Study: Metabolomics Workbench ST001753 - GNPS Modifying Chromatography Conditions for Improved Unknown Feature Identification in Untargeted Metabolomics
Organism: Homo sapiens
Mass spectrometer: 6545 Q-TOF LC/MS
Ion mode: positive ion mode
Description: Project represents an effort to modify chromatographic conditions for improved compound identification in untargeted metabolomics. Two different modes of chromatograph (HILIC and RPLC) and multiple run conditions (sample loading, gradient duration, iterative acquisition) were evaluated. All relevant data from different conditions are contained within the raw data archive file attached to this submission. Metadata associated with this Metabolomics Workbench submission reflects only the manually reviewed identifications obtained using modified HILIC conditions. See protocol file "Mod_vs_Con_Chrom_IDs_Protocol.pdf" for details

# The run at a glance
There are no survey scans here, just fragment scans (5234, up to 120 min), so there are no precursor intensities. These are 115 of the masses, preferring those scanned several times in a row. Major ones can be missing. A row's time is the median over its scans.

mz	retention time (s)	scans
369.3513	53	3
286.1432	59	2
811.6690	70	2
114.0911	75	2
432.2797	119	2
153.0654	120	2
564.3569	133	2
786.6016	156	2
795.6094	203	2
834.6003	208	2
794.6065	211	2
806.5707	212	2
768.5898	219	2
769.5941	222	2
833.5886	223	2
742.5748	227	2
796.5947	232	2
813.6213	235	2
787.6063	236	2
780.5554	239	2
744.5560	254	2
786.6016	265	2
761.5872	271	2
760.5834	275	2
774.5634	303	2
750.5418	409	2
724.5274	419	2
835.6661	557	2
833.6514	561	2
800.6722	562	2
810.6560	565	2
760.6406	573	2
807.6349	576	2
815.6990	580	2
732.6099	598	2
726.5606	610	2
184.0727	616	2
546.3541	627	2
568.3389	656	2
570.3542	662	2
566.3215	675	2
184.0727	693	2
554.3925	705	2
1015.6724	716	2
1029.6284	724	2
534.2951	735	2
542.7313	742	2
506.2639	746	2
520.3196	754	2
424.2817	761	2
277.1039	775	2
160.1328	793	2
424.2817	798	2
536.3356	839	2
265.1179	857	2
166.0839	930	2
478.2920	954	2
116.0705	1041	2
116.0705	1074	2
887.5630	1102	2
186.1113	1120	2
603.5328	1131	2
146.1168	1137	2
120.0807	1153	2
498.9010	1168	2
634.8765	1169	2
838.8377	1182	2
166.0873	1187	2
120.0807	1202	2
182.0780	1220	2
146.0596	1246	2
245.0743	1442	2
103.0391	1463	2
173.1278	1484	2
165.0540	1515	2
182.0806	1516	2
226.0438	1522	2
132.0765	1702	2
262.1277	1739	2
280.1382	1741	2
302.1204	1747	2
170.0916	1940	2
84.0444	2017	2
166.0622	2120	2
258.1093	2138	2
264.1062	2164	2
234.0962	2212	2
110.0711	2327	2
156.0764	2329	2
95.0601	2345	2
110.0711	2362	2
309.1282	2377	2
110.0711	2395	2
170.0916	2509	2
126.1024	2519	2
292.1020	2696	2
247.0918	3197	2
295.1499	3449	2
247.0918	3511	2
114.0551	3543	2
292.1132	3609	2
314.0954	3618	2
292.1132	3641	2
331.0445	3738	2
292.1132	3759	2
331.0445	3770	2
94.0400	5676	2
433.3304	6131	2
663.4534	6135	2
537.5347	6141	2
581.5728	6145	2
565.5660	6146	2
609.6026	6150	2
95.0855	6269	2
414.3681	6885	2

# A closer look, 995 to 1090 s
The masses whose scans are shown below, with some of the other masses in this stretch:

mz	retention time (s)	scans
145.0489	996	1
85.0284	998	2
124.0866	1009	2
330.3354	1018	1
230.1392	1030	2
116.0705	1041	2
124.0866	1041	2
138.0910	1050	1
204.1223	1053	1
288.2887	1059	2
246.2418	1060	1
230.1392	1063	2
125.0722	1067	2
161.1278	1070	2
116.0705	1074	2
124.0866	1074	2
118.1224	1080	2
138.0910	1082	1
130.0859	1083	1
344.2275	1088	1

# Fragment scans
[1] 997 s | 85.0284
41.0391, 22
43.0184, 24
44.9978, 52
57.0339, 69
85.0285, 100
Ion formula C4H5O2+; adduct and structure open. Another ion of the same compound would help confirm this.
Peak formulas, by exact mass:
41.0391 = C3H5+ (loss of CO2)
43.0184 = C2H3O+ (loss of C2H2O)
44.9978 = CHO2+ (loss of C3H4)
57.0339 = C3H5O+ (loss of CO)
85.0285 = C4H5O2+ precursor

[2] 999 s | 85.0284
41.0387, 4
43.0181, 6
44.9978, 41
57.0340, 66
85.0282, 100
Ion formula C4H5O2+; adduct and structure open. Another ion of the same compound would help confirm this.
Peak formulas, by exact mass:
41.0387 = C3H5+ (loss of CO2)
43.0181 = C2H3O+ (loss of C2H2O)
44.9978 = CHO2+ (loss of C3H4)
57.0340 = C3H5O+ (loss of CO)
85.0282 = C4H5O2+ precursor

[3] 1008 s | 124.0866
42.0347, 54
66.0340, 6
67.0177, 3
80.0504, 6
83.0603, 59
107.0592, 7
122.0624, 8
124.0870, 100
Ion formula C6H10N3+; adduct and structure open.
Peak formulas, by exact mass:
42.0347 = C2H4N+ (loss of C4H6N2)
66.0340 = C4H4N+ (loss of C2H6N2)
83.0603 = C4H7N2+ (loss of C2H3N)
124.0870 = C6H10N3+ precursor

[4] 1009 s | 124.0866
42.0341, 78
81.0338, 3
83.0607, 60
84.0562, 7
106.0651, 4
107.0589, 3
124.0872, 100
Ion formula C6H10N3+; adduct and structure open.
Peak formulas, by exact mass:
42.0341 = C2H4N+ (loss of C4H6N2)
83.0607 = C4H7N2+ (loss of C2H3N)
84.0562 = C3H6N3+ (loss of C3H4)
124.0872 = C6H10N3+ precursor

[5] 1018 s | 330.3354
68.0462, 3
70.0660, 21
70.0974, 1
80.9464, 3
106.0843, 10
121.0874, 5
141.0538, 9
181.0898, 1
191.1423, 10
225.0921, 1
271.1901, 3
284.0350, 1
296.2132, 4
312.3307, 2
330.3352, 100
Best ion formula, uncertain: C20H44NO2+.

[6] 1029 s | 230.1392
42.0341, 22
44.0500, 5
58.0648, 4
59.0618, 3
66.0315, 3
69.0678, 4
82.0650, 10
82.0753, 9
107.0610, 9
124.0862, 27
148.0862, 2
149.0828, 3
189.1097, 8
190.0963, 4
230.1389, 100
Ion formula C12H16N5+; adduct and structure open. Class: Diazines.
Peak formulas, by exact mass:
42.0341 = C2H4N+ (loss of C10H12N4)
44.0500 = C2H6N+ (loss of C10H10N4)
58.0648 = C3H8N+ (loss of C9H8N4)
82.0650 = C5H8N+ (loss of C7H8N4)
107.0610 = C6H7N2+ (loss of C6H9N3)
124.0862 = C6H10N3+ (loss of C6H6N2)
148.0862 = C8H10N3+ (loss of C4H6N2)
149.0828 = C7H9N4+ (loss of C5H7N)
230.1389 = C12H16N5+ precursor

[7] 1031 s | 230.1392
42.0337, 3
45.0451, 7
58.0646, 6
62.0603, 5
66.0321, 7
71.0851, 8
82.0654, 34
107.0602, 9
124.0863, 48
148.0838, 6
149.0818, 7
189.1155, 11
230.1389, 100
Ion formula C12H16N5+; adduct and structure open.
Peak formulas, by exact mass:
42.0337 = C2H4N+ (loss of C10H12N4)
58.0646 = C3H8N+ (loss of C9H8N4)
71.0851 = C5H11+ (loss of C7H5N5)
82.0654 = C5H8N+ (loss of C7H8N4)
107.0602 = C6H7N2+ (loss of C6H9N3)
124.0863 = C6H10N3+ (loss of C6H6N2)
149.0818 = C7H9N4+ (loss of C5H7N)
230.1389 = C12H16N5+ precursor

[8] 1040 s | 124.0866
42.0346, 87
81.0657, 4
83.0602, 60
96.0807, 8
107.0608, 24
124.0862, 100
Ion formula C6H10N3+; adduct and structure open.
Peak formulas, by exact mass:
42.0346 = C2H4N+ (loss of C4H6N2)
83.0602 = C4H7N2+ (loss of C2H3N)
107.0608 = C6H7N2+ (loss of NH3)
124.0862 = C6H10N3+ precursor

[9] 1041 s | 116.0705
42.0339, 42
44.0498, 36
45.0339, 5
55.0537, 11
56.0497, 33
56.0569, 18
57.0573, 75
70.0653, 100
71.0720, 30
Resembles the [M+H]+ spectrum of VALINE (CC(C)C(N)C(=O)O, m/z 118.0863); the precursor differs by -H2. That gives C5H9NO2 ([M+H]+). Suggests two fewer hydrogens (one more ring or double bond). The scaffold is a hypothesis.
Peak formulas, by exact mass:
42.0339 = C2H4N+ (loss of C3H6O2)
44.0498 = C2H6N+ (loss of C3H4O2)
45.0339 = C2H5O+ (loss of C3H5NO)
55.0537 = C4H7+ (loss of CH3NO2)
56.0497 = C3H6N+ (loss of C2H4O2)
70.0653 = C4H8N+ (loss of CH2O2)

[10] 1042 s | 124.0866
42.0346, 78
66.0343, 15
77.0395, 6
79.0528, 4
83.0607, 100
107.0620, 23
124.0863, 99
Ion formula C6H10N3+; adduct and structure open.
Peak formulas, by exact mass:
42.0346 = C2H4N+ (loss of C4H6N2)
66.0343 = C4H4N+ (loss of C2H6N2)
83.0607 = C4H7N2+ (loss of C2H3N)
124.0863 = C6H10N3+ precursor

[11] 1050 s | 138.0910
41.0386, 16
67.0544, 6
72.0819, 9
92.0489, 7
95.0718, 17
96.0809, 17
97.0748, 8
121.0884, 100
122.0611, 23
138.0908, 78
Ion formula C8H12NO+; adduct and structure open.
Peak formulas, by exact mass:
41.0386 = C3H5+ (loss of C5H7NO)
67.0544 = C5H7+ (loss of C3H5NO)
92.0489 = C6H6N+ (loss of C2H6O)
96.0809 = C6H10N+ (loss of C2H2O)
121.0884 = C8H11N+•
138.0908 = C8H12NO+ precursor
Chance of each structure:
2,4,6-Trimethylpyridine 1-oxide, Cc1cc(C)[n+]([O-])c(C)c1 as [M+H]+ 0.17
1-hydroxy-3,4,5-trimethylpyridin-1-ium, Cc1c[n+](O)cc(C)c1C as [M]+ 0.09
1-hydroxy-2,3,4-trimethylpyridin-1-ium, Cc1cc[n+](O)c(C)c1C as [M]+ 0.09
1-hydroxy-2,3,6-trimethylpyridin-1-ium, Cc1ccc(C)[n+](O)c1C as [M]+ 0.08
2,4,5-trimethyl-1-oxidopyridin-1-ium, Cc1cc(C)[n+]([O-])cc1C as [M+H]+ 0.04
other 0.53

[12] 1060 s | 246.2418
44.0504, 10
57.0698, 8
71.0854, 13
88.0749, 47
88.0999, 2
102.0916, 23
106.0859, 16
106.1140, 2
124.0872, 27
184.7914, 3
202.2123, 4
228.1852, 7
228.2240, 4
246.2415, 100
Best ion formula, uncertain: C14H32NO2+. A better scan would help confirm this.
Peak formulas, by exact mass:
57.0698 = C4H9+ (loss of C10H23NO2)
71.0854 = C5H11+ (loss of C9H21NO2)
246.2415 = C14H32NO2+ precursor

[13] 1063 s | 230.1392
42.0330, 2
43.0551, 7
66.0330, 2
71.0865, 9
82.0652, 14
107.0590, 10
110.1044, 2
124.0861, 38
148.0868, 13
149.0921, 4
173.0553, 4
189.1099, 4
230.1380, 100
Ion formula C12H16N5+; adduct and structure open. Class: Diazines.
Peak formulas, by exact mass:
42.0330 = C2H4N+ (loss of C10H12N4)
43.0551 = C3H7+ (loss of C9H9N5)
66.0330 = C4H4N+ (loss of C8H12N4)
82.0652 = C5H8N+ (loss of C7H8N4)
124.0861 = C6H10N3+ (loss of C6H6N2)
148.0868 = C8H10N3+ (loss of C4H6N2)
230.1380 = C12H16N5+ precursor

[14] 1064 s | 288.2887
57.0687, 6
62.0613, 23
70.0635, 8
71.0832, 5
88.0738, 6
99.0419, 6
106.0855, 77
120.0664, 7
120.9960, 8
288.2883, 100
Ion formula C17H38NO2+; adduct and structure open.
Peak formulas, by exact mass:
106.0855 = C4H12NO2+ (loss of C13H26)
288.2883 = C17H38NO2+ precursor
Chance of each structure for C17H34O2 [M+NH4]+:
FA 17:0, CCCCCCCCCCCCCCCCC(=O)O 0.21
Methyl hexadecanoate, CCCCCCCCCCCCCCCC(=O)OC 0.06
other 0.73

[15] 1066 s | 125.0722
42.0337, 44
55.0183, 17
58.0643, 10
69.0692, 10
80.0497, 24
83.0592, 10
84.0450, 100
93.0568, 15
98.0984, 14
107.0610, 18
Ion formula C6H9N2O+; adduct and structure open.
Peak formulas, by exact mass:
42.0337 = C2H4N+ (loss of C4H5NO)
55.0183 = C3H3O+ (loss of C3H6N2)
58.0643 = C3H8N+ (loss of C3HNO)
69.0692 = C5H9+ (loss of CN2O)
80.0497 = C5H6N+ (loss of CH3NO)
83.0592 = C4H7N2+ (loss of C2H2O)
84.0450 = C4H6NO+ (loss of C2H3N)
107.0610 = C6H7N2+ (loss of H2O)

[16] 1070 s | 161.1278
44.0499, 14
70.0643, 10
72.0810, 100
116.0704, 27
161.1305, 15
Ion formula C7H17N2O2+; adduct and structure open. Class: Carboxylic acids and derivatives.
Peak formulas, by exact mass:
44.0499 = C2H6N+ (loss of C5H11NO2)
70.0643 = C4H8N+ (loss of C3H9NO2)
72.0810 = C4H10N+ (loss of C3H7NO2)
116.0704 = C5H10NO2+ (loss of C2H7N)

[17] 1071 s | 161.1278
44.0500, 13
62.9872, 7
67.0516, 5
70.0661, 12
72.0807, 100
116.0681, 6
Ion formula C7H17N2O2+; adduct and structure open.
Peak formulas, by exact mass:
44.0500 = C2H6N+ (loss of C5H11NO2)
72.0807 = C4H10N+ (loss of C3H7NO2)

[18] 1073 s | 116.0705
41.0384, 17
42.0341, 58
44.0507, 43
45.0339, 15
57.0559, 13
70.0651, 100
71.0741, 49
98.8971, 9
Ion formula C5H10NO2+; adduct and structure open.
Peak formulas, by exact mass:
41.0384 = C3H5+ (loss of C2H5NO2)
42.0341 = C2H4N+ (loss of C3H6O2)
45.0339 = C2H5O+ (loss of C3H5NO)
70.0651 = C4H8N+ (loss of CH2O2)

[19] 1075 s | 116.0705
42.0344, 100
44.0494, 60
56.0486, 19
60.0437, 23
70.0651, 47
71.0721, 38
Ion formula C5H10NO2+; adduct and structure open.
Peak formulas, by exact mass:
42.0344 = C2H4N+ (loss of C3H6O2)
44.0494 = C2H6N+ (loss of C3H4O2)
56.0486 = C3H6N+ (loss of C2H4O2)
60.0437 = C2H6NO+ (loss of C3H4O)
70.0651 = C4H8N+ (loss of CH2O2)

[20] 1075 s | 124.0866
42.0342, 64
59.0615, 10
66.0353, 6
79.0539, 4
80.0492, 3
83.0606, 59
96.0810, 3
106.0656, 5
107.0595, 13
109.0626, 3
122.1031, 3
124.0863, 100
Ion formula C6H10N3+; adduct and structure open.
Peak formulas, by exact mass:
42.0342 = C2H4N+ (loss of C4H6N2)
80.0492 = C5H6N+ (loss of CH4N2)
83.0606 = C4H7N2+ (loss of C2H3N)
107.0595 = C6H7N2+ (loss of NH3)
124.0863 = C6H10N3+ precursor

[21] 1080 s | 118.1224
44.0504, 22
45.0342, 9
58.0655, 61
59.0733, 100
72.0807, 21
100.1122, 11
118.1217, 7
Ion formula C6H16NO+; adduct and structure open.
Peak formulas, by exact mass:
44.0504 = C2H6N+ (loss of C4H10O)
45.0342 = C2H5O+ (loss of C4H11N)
58.0655 = C3H8N+ (loss of C3H8O)
72.0807 = C4H10N+ (loss of C2H6O)
100.1122 = C6H14N+ (loss of H2O)
118.1217 = C6H16NO+ precursor

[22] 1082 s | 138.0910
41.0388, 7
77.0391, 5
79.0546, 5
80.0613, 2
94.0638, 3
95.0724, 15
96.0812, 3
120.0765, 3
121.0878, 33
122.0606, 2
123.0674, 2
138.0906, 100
C8H12NO+; most likely C8H11NO as [M+H]+. No structure assigned.
Peak formulas, by exact mass:
41.0388 = C3H5+ (loss of C5H7NO)
77.0391 = C6H5+ (loss of C2H7NO)
79.0546 = C6H7+ (loss of C2H5NO)
96.0812 = C6H10N+ (loss of C2H2O)
121.0878 = C8H11N+•
122.0606 = C7H8NO+ (loss of CH4)
138.0906 = C8H12NO+ precursor
Chance of each structure:
2,4,6-Trimethylpyridine 1-oxide, Cc1cc(C)[n+]([O-])c(C)c1 as [M+H]+ 0.25
1-hydroxy-2,4,5-trimethylpyridin-1-ium, Cc1cc(C)[n+](O)cc1C as [M]+ 0.13
1-hydroxy-2,3,6-trimethylpyridin-1-ium, Cc1ccc(C)[n+](O)c1C as [M]+ 0.09
1-hydroxy-2,3,4-trimethylpyridin-1-ium, Cc1cc[n+](O)c(C)c1C as [M]+ 0.07
2,3,5-trimethyl-1-oxidopyridin-1-ium, Cc1cc(C)c(C)[n+]([O-])c1 as [M+H]+ 0.04
other 0.42

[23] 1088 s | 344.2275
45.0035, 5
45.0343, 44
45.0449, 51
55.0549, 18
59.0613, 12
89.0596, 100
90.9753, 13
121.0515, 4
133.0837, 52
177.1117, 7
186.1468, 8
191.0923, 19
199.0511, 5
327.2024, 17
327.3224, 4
[M+NH4]+ of C14H30O8; best candidate, uncertain: heptaethylene glycol, OCCOCCOCCOCCOCCOCCOCCO. This spectrum alone may not be enough to confirm it.
Peak formulas, by exact mass:
45.0343 = C2H5O+
55.0549 = C4H7+
89.0596 = C4H9O2+
177.1117 = C8H17O4+
327.2024 = C14H31O8+ (loss of NH3)
Chance of each structure for C14H30O8 [M+NH4]+:
heptaethylene glycol, OCCOCCOCCOCCOCCOCCOCCO 0.51
other 0.49

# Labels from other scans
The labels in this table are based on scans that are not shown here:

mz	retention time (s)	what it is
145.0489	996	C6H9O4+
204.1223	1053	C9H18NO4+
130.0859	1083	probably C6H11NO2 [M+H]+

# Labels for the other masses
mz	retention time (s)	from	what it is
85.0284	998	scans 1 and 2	probably C4H5O2+
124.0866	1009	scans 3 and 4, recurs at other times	C6H10N3+ (perhaps background, or a peak's tail)
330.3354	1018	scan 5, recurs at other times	tentatively C20H44NO2+ (perhaps background, or a peak's tail)
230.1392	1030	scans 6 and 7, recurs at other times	C12H16N5+ (perhaps background, or a peak's tail)
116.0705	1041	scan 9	probably C5H9NO2 [M+H]+
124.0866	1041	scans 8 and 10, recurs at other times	C6H10N3+ (perhaps background, or a peak's tail)
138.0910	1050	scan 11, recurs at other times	C8H12NO+ (perhaps background, or a peak's tail)
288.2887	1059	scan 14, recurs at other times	C17H38NO2+ (perhaps background, or a peak's tail)
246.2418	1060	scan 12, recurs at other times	tentatively C14H32NO2+ (perhaps background, or a peak's tail)
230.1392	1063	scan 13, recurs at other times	C12H16N5+ (perhaps background, or a peak's tail)
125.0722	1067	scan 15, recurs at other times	C6H9N2O+ (perhaps background, or a peak's tail)
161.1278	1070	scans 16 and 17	C7H17N2O2+
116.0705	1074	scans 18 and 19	C5H10NO2+
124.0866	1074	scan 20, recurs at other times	C6H10N3+ (perhaps background, or a peak's tail)
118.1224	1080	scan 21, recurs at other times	C6H16NO+ (perhaps background, or a peak's tail)
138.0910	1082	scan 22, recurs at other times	probably C8H11NO [M+H]+ (perhaps background, or a peak's tail)
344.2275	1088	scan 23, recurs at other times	tentatively heptaethylene glycol, C14H30O8 [M+NH4]+, usually a lab contaminant (perhaps background, or a peak's tail)